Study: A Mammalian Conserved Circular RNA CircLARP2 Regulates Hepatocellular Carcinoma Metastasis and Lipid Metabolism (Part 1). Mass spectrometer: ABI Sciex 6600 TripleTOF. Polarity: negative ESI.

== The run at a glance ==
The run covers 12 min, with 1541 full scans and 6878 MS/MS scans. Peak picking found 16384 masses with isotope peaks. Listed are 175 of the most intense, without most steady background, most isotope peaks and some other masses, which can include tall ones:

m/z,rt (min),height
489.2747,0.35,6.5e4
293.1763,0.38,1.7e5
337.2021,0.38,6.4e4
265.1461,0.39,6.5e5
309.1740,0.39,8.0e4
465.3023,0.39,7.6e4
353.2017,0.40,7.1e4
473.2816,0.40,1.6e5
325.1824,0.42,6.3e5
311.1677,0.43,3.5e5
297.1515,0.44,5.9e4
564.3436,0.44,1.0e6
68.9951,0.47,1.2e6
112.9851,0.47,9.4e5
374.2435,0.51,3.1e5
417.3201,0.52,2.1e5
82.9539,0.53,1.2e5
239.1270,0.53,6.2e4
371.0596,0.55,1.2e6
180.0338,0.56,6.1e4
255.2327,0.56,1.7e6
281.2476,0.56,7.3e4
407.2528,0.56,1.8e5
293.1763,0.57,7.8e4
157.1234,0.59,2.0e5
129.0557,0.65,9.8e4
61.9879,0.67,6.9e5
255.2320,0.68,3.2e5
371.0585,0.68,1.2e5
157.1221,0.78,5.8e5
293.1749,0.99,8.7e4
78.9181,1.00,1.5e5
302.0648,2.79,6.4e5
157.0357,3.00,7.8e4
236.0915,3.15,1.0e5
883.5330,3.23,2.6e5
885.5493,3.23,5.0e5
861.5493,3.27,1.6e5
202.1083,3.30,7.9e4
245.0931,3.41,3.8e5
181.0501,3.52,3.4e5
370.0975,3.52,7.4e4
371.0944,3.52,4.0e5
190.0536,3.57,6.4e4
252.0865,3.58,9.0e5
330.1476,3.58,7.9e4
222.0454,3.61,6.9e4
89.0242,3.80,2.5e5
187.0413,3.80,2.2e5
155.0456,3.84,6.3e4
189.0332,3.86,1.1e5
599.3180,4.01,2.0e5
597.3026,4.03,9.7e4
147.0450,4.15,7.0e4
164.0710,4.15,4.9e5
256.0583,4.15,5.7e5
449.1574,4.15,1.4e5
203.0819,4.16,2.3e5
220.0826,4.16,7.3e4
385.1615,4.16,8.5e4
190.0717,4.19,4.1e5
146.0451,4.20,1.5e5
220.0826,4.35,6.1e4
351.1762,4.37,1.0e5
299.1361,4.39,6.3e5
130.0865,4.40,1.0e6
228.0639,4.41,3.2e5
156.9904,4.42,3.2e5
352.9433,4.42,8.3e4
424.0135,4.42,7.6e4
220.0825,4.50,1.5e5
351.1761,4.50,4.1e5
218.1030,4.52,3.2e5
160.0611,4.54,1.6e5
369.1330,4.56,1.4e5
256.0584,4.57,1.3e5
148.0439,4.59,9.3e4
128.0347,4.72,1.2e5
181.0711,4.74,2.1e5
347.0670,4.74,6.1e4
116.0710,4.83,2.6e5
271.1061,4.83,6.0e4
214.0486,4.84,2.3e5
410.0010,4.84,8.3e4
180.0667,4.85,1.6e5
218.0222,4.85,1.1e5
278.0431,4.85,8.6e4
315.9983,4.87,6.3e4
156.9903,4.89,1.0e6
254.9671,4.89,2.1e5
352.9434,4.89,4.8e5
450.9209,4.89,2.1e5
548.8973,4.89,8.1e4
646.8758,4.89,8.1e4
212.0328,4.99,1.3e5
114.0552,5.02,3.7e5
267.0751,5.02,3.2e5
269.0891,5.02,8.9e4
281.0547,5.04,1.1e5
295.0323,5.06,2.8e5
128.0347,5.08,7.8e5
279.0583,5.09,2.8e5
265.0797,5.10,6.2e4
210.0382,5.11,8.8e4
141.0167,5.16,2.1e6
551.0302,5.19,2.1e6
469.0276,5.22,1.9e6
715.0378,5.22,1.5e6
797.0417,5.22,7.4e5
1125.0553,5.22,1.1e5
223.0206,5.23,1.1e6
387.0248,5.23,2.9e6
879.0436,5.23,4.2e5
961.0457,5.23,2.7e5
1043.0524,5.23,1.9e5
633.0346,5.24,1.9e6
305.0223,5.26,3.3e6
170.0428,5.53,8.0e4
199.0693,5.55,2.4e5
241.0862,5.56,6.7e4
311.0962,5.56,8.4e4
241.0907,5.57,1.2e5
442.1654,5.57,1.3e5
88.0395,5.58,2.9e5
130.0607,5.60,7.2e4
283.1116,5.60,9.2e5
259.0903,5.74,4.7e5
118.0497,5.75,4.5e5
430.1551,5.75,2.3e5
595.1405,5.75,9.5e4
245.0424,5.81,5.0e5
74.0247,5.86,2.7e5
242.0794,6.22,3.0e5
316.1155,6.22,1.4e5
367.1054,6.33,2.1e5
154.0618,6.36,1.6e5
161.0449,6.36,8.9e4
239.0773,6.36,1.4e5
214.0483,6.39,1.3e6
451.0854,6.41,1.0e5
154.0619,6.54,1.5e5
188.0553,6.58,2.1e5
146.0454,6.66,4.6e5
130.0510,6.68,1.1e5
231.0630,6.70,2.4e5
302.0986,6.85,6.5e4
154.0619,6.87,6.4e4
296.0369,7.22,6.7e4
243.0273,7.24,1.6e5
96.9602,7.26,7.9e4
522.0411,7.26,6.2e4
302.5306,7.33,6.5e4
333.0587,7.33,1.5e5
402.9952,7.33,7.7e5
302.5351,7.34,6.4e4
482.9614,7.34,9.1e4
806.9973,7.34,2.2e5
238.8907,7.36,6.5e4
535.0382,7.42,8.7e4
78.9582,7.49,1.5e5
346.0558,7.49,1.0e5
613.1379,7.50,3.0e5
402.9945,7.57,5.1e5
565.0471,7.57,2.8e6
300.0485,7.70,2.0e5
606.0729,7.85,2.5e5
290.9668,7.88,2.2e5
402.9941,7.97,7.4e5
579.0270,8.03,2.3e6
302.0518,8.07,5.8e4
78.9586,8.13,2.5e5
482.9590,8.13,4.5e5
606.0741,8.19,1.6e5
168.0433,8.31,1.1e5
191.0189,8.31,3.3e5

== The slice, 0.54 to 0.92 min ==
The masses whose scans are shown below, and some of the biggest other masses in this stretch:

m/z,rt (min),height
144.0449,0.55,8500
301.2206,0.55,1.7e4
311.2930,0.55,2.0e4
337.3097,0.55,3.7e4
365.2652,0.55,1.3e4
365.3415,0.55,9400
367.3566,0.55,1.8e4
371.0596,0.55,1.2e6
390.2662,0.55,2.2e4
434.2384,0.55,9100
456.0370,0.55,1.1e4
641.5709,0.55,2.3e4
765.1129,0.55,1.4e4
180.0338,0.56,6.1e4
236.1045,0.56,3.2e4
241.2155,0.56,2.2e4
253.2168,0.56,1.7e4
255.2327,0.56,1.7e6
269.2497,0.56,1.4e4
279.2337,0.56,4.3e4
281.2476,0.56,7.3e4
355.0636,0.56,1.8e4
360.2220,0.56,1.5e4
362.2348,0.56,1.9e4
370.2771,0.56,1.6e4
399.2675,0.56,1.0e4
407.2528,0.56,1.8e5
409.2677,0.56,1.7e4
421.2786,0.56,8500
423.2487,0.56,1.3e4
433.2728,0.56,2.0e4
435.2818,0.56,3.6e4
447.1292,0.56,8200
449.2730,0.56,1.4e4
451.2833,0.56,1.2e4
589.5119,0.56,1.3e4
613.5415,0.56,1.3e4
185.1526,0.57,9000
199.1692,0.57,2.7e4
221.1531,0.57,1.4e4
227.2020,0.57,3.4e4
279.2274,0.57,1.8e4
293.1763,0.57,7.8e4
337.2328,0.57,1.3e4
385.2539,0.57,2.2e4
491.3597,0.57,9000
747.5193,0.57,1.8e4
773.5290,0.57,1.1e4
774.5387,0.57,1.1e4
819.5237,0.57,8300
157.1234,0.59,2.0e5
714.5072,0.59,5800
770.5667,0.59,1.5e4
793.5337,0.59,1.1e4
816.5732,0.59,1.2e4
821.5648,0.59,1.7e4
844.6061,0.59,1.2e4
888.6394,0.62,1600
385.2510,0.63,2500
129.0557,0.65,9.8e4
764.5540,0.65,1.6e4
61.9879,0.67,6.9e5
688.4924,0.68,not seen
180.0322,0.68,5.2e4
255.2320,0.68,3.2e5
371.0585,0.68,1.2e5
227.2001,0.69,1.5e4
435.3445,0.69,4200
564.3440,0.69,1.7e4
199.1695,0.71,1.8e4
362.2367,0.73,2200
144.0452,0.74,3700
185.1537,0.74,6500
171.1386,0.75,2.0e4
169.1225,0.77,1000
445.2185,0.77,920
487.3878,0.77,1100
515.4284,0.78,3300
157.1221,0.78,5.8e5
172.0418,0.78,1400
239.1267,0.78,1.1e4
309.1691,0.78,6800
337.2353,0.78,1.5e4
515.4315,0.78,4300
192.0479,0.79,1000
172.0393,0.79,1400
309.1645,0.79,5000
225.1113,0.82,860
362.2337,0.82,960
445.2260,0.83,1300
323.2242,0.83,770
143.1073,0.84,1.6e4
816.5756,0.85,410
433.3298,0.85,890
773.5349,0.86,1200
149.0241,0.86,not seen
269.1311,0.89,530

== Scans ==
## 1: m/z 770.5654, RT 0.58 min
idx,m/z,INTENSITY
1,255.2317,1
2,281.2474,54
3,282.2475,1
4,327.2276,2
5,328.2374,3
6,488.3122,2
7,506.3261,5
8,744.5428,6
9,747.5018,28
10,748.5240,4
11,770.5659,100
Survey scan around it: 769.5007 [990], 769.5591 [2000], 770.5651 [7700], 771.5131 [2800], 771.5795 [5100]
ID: Ion C43H81NO8P-, likely [M-H]- of C43H82NO8P; structure open. Confidence 0.92. Class: Glycerophospholipids.
Peaks: m/z 770.5659 C43H81NO8P- precursor; m/z 506.3261 C25H49NO7P-; m/z 281.2474 C18H33O2-

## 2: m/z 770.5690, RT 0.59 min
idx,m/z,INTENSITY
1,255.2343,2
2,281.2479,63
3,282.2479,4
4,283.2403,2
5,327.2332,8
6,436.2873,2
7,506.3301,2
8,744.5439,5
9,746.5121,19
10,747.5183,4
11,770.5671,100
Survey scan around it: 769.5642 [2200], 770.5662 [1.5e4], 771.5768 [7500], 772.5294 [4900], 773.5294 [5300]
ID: Ion C43H81NO8P-, likely [M-H]- of C43H82NO8P; structure open. Confidence 0.97. Class: Glycerophospholipids.
Peaks: m/z 770.5671 C43H81NO8P- precursor; m/z 281.2479 C18H33O2-

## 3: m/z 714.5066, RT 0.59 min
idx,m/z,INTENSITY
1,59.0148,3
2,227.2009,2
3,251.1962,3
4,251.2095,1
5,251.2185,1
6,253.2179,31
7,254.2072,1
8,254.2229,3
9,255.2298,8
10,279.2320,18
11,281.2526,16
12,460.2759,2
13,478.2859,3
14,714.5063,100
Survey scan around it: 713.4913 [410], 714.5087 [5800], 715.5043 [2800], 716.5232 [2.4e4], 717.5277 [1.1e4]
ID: Ion C39H73NO8P-, likely [M-H]- of C39H74NO8P; structure open. Confidence 0.97. Class: Glycerophospholipids.
Peaks: m/z 714.5063 C39H73NO8P- precursor; m/z 279.2320 C18H31O2-; m/z 253.2179 C16H29O2-; m/z 227.2009 C14H27O2-; m/z 59.0148 C2H3O2-

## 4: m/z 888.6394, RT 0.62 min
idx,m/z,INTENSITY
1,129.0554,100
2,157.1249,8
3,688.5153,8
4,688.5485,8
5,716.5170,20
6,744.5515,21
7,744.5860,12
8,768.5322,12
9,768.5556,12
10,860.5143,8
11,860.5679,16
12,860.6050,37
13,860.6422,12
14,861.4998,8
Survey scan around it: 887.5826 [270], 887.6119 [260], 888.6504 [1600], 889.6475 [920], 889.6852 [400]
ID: Losses from the precursor: CO to 860.6422, C2H4 to 860.6050.

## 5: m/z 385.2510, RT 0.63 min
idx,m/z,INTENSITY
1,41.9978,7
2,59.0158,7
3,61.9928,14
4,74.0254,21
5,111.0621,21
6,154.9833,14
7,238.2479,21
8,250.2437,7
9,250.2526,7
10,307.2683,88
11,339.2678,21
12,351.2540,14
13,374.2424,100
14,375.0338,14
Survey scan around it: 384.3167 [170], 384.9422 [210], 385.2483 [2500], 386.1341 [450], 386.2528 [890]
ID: Composition C20H37N2O3S-; not identified further. This scan alone may not settle the call. Some main peaks are unassigned, so the spectrum may be mixed.

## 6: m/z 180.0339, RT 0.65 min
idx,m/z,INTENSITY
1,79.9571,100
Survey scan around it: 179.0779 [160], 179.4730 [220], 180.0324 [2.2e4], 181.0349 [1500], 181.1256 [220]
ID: Ion C5H10NO4S-, likely [M-H]- of C5H11NO4S; structure open. Confidence 0.99.
Chance of each structure for C5H11NO4S [M-H]-: Acamprosate, CC(=O)NCCCS(=O)(=O)O (14%); CC(C)C(N)C(=O)S(=O)(=O)O (in silico) (13%); diethylamino(oxo)methanesulfonic acid, CCN(CC)C(=O)S(=O)(=O)O (7%); not listed (66%)

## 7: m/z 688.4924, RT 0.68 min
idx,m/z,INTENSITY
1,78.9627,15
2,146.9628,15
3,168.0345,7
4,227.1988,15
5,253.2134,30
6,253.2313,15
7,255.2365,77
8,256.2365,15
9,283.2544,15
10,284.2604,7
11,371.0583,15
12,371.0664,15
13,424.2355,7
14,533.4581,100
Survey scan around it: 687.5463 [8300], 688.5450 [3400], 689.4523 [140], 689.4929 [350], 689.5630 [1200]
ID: [M-H]- of PE 32:1, C37H72NO8P.

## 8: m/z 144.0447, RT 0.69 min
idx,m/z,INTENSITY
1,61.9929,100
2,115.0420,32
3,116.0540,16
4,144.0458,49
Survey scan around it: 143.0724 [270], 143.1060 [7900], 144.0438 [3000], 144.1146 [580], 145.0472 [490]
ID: Tentative composition C9H6NO-. Some main peaks are unassigned, so the spectrum may be mixed.

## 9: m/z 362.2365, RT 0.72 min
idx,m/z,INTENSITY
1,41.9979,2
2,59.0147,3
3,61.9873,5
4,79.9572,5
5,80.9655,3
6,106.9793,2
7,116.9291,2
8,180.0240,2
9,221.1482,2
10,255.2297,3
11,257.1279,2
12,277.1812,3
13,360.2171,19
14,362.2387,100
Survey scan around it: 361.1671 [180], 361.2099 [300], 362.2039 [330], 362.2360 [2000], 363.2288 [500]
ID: Tentative composition C18H36NO4S-. This scan alone may not settle the call.

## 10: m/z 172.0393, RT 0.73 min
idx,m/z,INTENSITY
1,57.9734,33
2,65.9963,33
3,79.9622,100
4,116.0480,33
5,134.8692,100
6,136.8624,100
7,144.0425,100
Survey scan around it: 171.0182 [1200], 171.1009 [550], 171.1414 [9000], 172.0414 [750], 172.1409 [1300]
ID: Composition C10H6NO2-; not identified further. This scan alone may not settle the call. Some main peaks are unassigned, so the spectrum may be mixed. The spectrum may be mixed.

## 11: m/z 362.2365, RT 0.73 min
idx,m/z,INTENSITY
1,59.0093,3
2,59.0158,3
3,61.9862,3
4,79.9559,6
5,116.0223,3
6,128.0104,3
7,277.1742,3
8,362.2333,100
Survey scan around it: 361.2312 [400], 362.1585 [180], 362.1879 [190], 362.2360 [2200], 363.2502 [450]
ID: Tentative composition C18H36NO4S-. This scan alone may not settle the call. Confidence 0.75.

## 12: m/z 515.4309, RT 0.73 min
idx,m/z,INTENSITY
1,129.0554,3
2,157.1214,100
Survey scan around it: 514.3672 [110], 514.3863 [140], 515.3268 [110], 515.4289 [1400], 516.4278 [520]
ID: Tentative composition C30H59O6-. This scan alone may not settle the call. Some main peaks are unassigned, so the spectrum may be mixed.

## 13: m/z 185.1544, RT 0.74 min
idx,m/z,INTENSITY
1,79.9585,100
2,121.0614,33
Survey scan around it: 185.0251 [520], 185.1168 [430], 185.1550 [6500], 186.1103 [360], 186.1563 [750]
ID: Tentative composition C11H21O2-. This scan alone may not settle the call. Some main peaks are unassigned, so the spectrum may be mixed.

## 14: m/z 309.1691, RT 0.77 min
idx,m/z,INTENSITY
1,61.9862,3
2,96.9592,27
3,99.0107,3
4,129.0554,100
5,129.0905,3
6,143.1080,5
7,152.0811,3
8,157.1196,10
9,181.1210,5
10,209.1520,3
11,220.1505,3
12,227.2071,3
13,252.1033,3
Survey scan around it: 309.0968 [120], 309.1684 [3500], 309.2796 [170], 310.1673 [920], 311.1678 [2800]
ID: Ion C17H25O5-, likely [M-H]- of C17H26O5; structure open. This scan alone may not settle the call. Confidence 0.86.
Peaks: m/z 143.1080 C8H15O2-; m/z 129.0554 C6H9O3-

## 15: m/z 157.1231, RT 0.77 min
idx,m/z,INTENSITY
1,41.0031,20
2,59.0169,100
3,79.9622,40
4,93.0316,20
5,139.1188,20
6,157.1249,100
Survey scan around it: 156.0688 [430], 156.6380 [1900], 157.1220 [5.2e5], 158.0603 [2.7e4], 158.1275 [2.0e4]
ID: Ion C9H17O2-, likely [M-H]- of C9H18O2; structure open. Some main peaks are unassigned, so the spectrum may be mixed.

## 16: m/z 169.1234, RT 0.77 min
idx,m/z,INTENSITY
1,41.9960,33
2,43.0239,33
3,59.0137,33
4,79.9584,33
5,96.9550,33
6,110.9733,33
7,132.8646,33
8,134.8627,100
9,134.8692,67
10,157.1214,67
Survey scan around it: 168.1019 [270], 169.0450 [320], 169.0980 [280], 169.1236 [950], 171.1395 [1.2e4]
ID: Tentative composition C10H17O2-. Some main peaks are unassigned, so the spectrum may be mixed.

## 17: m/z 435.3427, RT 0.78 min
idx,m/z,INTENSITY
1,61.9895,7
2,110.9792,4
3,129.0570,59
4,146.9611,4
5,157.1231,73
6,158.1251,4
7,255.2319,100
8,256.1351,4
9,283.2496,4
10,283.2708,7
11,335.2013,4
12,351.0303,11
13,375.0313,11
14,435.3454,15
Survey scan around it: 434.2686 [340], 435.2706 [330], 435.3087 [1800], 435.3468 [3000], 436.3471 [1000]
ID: Candidate ion formulas, none certain: C22H47N2O6-, score 0.29. The spectrum may be mixed.

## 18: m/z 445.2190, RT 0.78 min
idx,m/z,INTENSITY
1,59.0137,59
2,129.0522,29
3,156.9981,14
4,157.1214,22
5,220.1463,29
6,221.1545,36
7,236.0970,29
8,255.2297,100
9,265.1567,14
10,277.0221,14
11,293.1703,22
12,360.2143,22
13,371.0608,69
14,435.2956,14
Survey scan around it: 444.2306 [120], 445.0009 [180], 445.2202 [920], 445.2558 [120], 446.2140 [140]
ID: By mass alone: 59.0137 C2H3O2-. The spectrum may be mixed.

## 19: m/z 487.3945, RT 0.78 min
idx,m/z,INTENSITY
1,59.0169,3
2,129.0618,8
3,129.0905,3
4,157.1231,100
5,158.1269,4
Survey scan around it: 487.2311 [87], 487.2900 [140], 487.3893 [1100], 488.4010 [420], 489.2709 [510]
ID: Candidate ion formulas, none certain: C27H55N2O3S-, score 0.17.

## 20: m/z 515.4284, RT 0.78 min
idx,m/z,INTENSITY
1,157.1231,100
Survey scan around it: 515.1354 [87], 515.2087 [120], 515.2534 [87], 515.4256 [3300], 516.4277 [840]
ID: Tentative composition C30H59O6-. This scan alone may not settle the call. Confidence 0.79.
Peaks: m/z 157.1231 C9H17O2-

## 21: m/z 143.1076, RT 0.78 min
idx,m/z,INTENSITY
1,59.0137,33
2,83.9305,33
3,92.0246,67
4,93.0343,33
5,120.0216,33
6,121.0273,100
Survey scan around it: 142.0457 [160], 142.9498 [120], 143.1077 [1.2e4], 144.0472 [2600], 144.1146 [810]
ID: Ion C8H15O2-, likely [M-H]- of C8H16O2; structure open. Some main peaks are unassigned, so the spectrum may be mixed.

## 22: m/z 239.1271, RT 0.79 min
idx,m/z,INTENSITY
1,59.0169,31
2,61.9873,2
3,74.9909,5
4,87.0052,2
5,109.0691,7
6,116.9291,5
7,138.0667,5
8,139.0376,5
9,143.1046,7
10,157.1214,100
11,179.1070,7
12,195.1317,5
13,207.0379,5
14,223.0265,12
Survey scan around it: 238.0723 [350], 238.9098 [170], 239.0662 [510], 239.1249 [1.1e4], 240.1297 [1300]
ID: Elutes with scan 15, and together they fit one molecule, C9H18O2, as [M-H]- there and [M-H+CH3COONa]- here. The ion is then C11H20NaO4-.

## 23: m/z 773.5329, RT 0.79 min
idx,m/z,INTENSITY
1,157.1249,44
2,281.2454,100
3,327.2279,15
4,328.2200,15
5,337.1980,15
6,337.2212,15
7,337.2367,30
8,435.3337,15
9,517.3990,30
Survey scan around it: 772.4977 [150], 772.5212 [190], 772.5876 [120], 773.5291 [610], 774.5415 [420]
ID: Tentative composition C42H78O10P-. Confidence 0.66.
Peaks: m/z 517.3990 C29H58O5P-; m/z 435.3337 C23H47O7-; m/z 337.2367 C20H33O4-; m/z 337.2212 C16H33O7-; m/z 337.1980 C26H25-; m/z 327.2279 C15H36O5P-; m/z 157.1249 C9H17O2-

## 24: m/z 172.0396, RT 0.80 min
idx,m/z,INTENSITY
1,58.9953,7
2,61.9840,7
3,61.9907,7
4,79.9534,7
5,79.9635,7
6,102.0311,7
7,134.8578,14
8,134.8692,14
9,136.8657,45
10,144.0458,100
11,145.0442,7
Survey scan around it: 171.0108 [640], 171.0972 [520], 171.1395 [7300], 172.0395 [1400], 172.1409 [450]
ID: Ion C10H6NO2-, likely [M-H]- of C10H7NO2; structure open. Confidence 0.94.
Peaks: m/z 144.0458 C9H6NO-
Chance of each structure for C10H7NO2 [M-H]-: 2-quinolinecarboxylic acid, O=C(O)c1ccc2ccccc2n1 (22%); N-Phenylmaleimide, O=C1C=CC(=O)N1c1ccccc1 (6%); not listed (72%)

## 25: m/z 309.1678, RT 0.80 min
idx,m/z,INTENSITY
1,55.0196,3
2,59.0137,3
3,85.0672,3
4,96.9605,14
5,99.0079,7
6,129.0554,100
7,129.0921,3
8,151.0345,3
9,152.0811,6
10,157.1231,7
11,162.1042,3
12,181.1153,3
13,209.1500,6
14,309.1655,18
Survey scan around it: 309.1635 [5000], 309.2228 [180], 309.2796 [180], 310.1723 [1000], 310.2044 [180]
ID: Candidate ion formulas, none certain: C12H25N2O7-, score 0.24.

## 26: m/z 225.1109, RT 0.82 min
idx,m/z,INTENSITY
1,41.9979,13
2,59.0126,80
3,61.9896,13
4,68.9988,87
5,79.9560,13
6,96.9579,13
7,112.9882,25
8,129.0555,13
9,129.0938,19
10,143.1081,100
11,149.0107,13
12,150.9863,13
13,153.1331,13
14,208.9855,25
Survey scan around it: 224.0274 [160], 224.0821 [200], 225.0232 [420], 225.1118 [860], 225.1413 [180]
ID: Comes out with scan 21, and together they fit one molecule, C8H16O2, as [M-H]- there and [M-H+CH3COONa]- here. The ion is then C10H18NaO4-.
Peaks: m/z 143.1081 C8H15O2-; m/z 129.0555 C6H9O3-; m/z 68.9988 C3HO2-; m/z 59.0126 C2H3O2-

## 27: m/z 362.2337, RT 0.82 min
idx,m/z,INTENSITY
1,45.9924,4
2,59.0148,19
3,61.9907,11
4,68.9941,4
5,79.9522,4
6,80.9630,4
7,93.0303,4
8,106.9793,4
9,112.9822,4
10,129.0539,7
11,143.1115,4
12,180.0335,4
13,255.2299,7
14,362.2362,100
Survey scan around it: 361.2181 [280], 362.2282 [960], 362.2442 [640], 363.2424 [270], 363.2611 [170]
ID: Tentative composition C18H36NO4S-. This scan alone may not settle the call.

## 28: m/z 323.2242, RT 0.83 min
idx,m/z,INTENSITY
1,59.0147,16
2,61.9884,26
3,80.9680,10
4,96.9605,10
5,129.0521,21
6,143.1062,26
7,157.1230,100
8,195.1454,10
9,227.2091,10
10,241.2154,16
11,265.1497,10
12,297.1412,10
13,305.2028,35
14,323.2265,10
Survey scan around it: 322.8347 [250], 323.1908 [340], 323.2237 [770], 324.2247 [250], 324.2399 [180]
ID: Tentative composition C19H31O4-. This scan alone may not settle the call. Confidence 0.80. The spectrum may be mixed.
Peaks: m/z 241.2154 C15H29O2-; m/z 157.1230 C9H17O2-; m/z 143.1062 C8H15O2-; m/z 59.0147 C2H3O2-

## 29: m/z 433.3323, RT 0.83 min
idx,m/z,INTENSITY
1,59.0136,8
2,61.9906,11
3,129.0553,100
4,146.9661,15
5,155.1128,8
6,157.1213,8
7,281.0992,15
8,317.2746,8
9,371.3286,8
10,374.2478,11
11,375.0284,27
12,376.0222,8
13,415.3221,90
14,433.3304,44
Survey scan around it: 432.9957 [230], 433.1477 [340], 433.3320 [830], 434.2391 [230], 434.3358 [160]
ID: Losses from the precursor: H2O to 415.3221. By mass alone: 59.0136 C2H3O2-. The spectrum may be mixed.

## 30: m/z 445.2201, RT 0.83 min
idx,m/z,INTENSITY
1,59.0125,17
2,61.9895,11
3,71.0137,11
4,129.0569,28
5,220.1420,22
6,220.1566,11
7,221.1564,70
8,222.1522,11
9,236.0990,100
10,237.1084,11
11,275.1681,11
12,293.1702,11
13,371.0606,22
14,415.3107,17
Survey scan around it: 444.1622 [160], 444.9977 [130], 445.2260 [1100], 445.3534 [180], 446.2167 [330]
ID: By mass alone: 71.0137 C3H3O2-, 59.0125 C2H3O2-.

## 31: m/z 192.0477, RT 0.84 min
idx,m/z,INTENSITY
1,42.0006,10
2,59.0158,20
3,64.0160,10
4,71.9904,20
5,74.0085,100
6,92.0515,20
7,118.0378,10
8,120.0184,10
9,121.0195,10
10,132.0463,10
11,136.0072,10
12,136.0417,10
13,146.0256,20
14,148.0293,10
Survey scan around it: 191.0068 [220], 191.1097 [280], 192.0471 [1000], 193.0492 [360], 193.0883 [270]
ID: Unknown.

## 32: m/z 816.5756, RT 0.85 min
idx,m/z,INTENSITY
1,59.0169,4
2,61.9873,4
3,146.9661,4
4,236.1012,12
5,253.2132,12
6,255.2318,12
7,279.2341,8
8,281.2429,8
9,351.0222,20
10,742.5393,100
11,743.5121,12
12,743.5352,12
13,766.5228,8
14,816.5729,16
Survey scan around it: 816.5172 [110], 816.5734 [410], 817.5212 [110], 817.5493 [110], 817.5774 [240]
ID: Composition C44H83NO10P-; not identified further. Confidence 0.98. Class: Glycerophospholipids.
Peaks: m/z 816.5729 C44H83NO10P- precursor; m/z 742.5393 C41H77NO8P-; m/z 279.2341 C18H31O2-; m/z 255.2318 C16H31O2-

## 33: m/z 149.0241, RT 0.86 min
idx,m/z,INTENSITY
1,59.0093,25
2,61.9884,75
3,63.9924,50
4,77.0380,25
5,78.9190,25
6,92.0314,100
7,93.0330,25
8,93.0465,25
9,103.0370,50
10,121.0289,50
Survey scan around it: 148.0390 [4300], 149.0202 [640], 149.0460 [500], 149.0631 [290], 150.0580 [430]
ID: Tentative composition C8H5O3-. Some main peaks are unassigned, so the spectrum may be mixed.

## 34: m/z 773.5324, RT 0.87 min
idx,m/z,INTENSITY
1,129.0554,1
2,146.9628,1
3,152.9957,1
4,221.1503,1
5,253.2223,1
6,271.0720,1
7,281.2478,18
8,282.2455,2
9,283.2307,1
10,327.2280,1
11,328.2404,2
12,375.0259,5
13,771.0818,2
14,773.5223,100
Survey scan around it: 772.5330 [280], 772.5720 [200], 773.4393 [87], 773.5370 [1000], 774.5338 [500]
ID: Level 3: PG 18:1_18:1 | C42H79O10P | [M-H]-. Double-bond positions are not determined.
Peaks: m/z 327.2280 C15H36O5P-; m/z 281.2478 C18H33O2-; m/z 271.0720 C12H16O5P-; m/z 152.9957 C3H6O5P-; m/z 129.0554 C6H9O3-

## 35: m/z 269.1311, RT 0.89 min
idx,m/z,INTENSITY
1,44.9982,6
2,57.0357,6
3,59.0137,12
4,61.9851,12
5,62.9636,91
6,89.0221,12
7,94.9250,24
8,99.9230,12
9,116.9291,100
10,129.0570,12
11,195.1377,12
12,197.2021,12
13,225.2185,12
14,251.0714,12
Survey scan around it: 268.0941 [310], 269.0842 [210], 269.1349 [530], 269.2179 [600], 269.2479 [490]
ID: By mass alone: 59.0137 C2H3O2-, 57.0357 C3H5O-.

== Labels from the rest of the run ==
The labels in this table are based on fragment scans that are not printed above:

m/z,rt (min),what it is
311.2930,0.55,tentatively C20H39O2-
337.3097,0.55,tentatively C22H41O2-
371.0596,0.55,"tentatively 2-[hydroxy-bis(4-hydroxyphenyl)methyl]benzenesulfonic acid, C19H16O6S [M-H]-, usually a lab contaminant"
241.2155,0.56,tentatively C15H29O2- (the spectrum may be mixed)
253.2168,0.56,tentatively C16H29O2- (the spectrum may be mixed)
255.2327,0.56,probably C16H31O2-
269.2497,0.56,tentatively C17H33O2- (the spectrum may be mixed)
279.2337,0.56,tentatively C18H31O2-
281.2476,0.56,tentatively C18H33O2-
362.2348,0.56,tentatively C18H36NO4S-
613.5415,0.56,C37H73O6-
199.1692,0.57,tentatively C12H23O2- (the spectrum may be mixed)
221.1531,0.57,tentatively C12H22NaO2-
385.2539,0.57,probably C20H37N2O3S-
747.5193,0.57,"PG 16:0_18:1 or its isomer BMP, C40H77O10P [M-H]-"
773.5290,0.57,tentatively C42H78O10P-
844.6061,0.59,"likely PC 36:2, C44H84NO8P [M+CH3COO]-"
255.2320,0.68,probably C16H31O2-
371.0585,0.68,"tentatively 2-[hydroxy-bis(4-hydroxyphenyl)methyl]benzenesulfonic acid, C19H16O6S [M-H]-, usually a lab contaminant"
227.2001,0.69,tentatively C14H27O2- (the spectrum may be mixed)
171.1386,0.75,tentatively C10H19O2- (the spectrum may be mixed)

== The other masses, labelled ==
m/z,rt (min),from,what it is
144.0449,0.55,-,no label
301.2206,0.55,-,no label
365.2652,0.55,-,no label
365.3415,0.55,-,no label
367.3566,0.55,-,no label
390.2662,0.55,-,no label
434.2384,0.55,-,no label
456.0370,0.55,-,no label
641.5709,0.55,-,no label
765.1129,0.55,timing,"probably [2M+Na-2H]- of the molecule that gives 371.0596 (C19H16O6S), usually a lab contaminant"
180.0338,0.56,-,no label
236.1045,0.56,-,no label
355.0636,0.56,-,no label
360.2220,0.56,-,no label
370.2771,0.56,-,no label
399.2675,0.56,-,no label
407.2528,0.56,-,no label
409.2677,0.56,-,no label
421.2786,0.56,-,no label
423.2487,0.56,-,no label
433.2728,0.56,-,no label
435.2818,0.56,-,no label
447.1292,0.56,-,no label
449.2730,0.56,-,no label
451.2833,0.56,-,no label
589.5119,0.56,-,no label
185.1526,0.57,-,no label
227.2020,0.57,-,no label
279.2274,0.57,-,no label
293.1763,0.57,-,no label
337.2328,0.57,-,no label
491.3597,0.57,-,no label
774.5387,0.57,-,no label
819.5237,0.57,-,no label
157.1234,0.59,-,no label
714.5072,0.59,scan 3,probably C39H74NO8P [M-H]-
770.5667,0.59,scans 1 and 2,probably C43H82NO8P [M-H]-
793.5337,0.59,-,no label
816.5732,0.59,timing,probably [M+HCOO]- of the molecule that gives 770.5667 (C43H82NO8P)
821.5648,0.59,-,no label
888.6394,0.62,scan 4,no label
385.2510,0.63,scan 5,probably C20H37N2O3S- (the spectrum may be mixed)
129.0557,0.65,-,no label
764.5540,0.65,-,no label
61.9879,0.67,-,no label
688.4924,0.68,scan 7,"likely PE 32:1, C37H72NO8P [M-H]- (not in the survey scan, so doubtful)"
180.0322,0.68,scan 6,probably C5H11NO4S [M-H]-
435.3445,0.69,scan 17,no label
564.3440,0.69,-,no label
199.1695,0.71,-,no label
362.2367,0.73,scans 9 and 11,tentatively C18H36NO4S-
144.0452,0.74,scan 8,tentatively C9H6NO- (the spectrum may be mixed)
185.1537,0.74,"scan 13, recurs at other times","tentatively C11H21O2- (the spectrum may be mixed) (perhaps background, or a peak's tail)"
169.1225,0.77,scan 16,tentatively C10H17O2- (the spectrum may be mixed)
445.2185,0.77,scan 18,no label
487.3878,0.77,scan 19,no label
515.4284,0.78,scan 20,tentatively C30H59O6-
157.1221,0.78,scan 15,probably C9H18O2 [M-H]- (the spectrum may be mixed)
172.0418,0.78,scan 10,probably C10H6NO2- (the spectrum may be mixed)
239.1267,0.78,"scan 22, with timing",probably [M-H+CH3COONa]- of the molecule that gives 157.1221 (C9H18O2)
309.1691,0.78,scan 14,probably C17H26O5 [M-H]-
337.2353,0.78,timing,probably [2M+Na-2H]- of the molecule that gives 157.1221 (C9H18O2)
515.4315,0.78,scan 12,tentatively C30H59O6- (the spectrum may be mixed)
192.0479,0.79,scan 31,no label
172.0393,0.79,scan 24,probably C10H7NO2 [M-H]-
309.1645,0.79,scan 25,no label
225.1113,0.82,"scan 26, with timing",probably [M-H+CH3COONa]- of the molecule that gives 143.1073 (C8H16O2)
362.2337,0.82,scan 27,tentatively C18H36NO4S-
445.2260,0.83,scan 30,no label
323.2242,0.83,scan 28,tentatively C19H31O4- (the spectrum may be mixed)
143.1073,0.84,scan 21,probably C8H16O2 [M-H]- (the spectrum may be mixed)
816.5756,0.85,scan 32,C44H83NO10P-
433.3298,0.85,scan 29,no label
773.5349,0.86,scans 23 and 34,"PG 18:1_18:1 or its isomer BMP, C42H79O10P [M-H]-"
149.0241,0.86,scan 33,"tentatively C8H5O3- (the spectrum may be mixed) (not in the survey scan, so doubtful)"
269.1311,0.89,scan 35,no label

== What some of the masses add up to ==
- At 0.55 min, 2 masses probably come from one molecule, tentatively 2-[hydroxy-bis(4-hydroxyphenyl)methyl]benzenesulfonic acid (C19H16O6S), usually a lab contaminant: 371.0596 [M-H]- and 765.1129 [2M+Na-2H]-.
- At 0.59 min, 2 masses probably come from one molecule, C43H82NO8P: 770.5667 [M-H]- and 816.5732 [M+HCOO]-.
- At 0.78 min, 3 masses probably come from one molecule, C9H18O2: 157.1221 [M-H]-, 239.1267 [M-H+CH3COONa]- and 337.2353 [2M+Na-2H]-.
- At 0.84 min, 2 masses probably come from one molecule, C8H16O2: 143.1073 [M-H]- and 225.1113 [M-H+CH3COONa]-.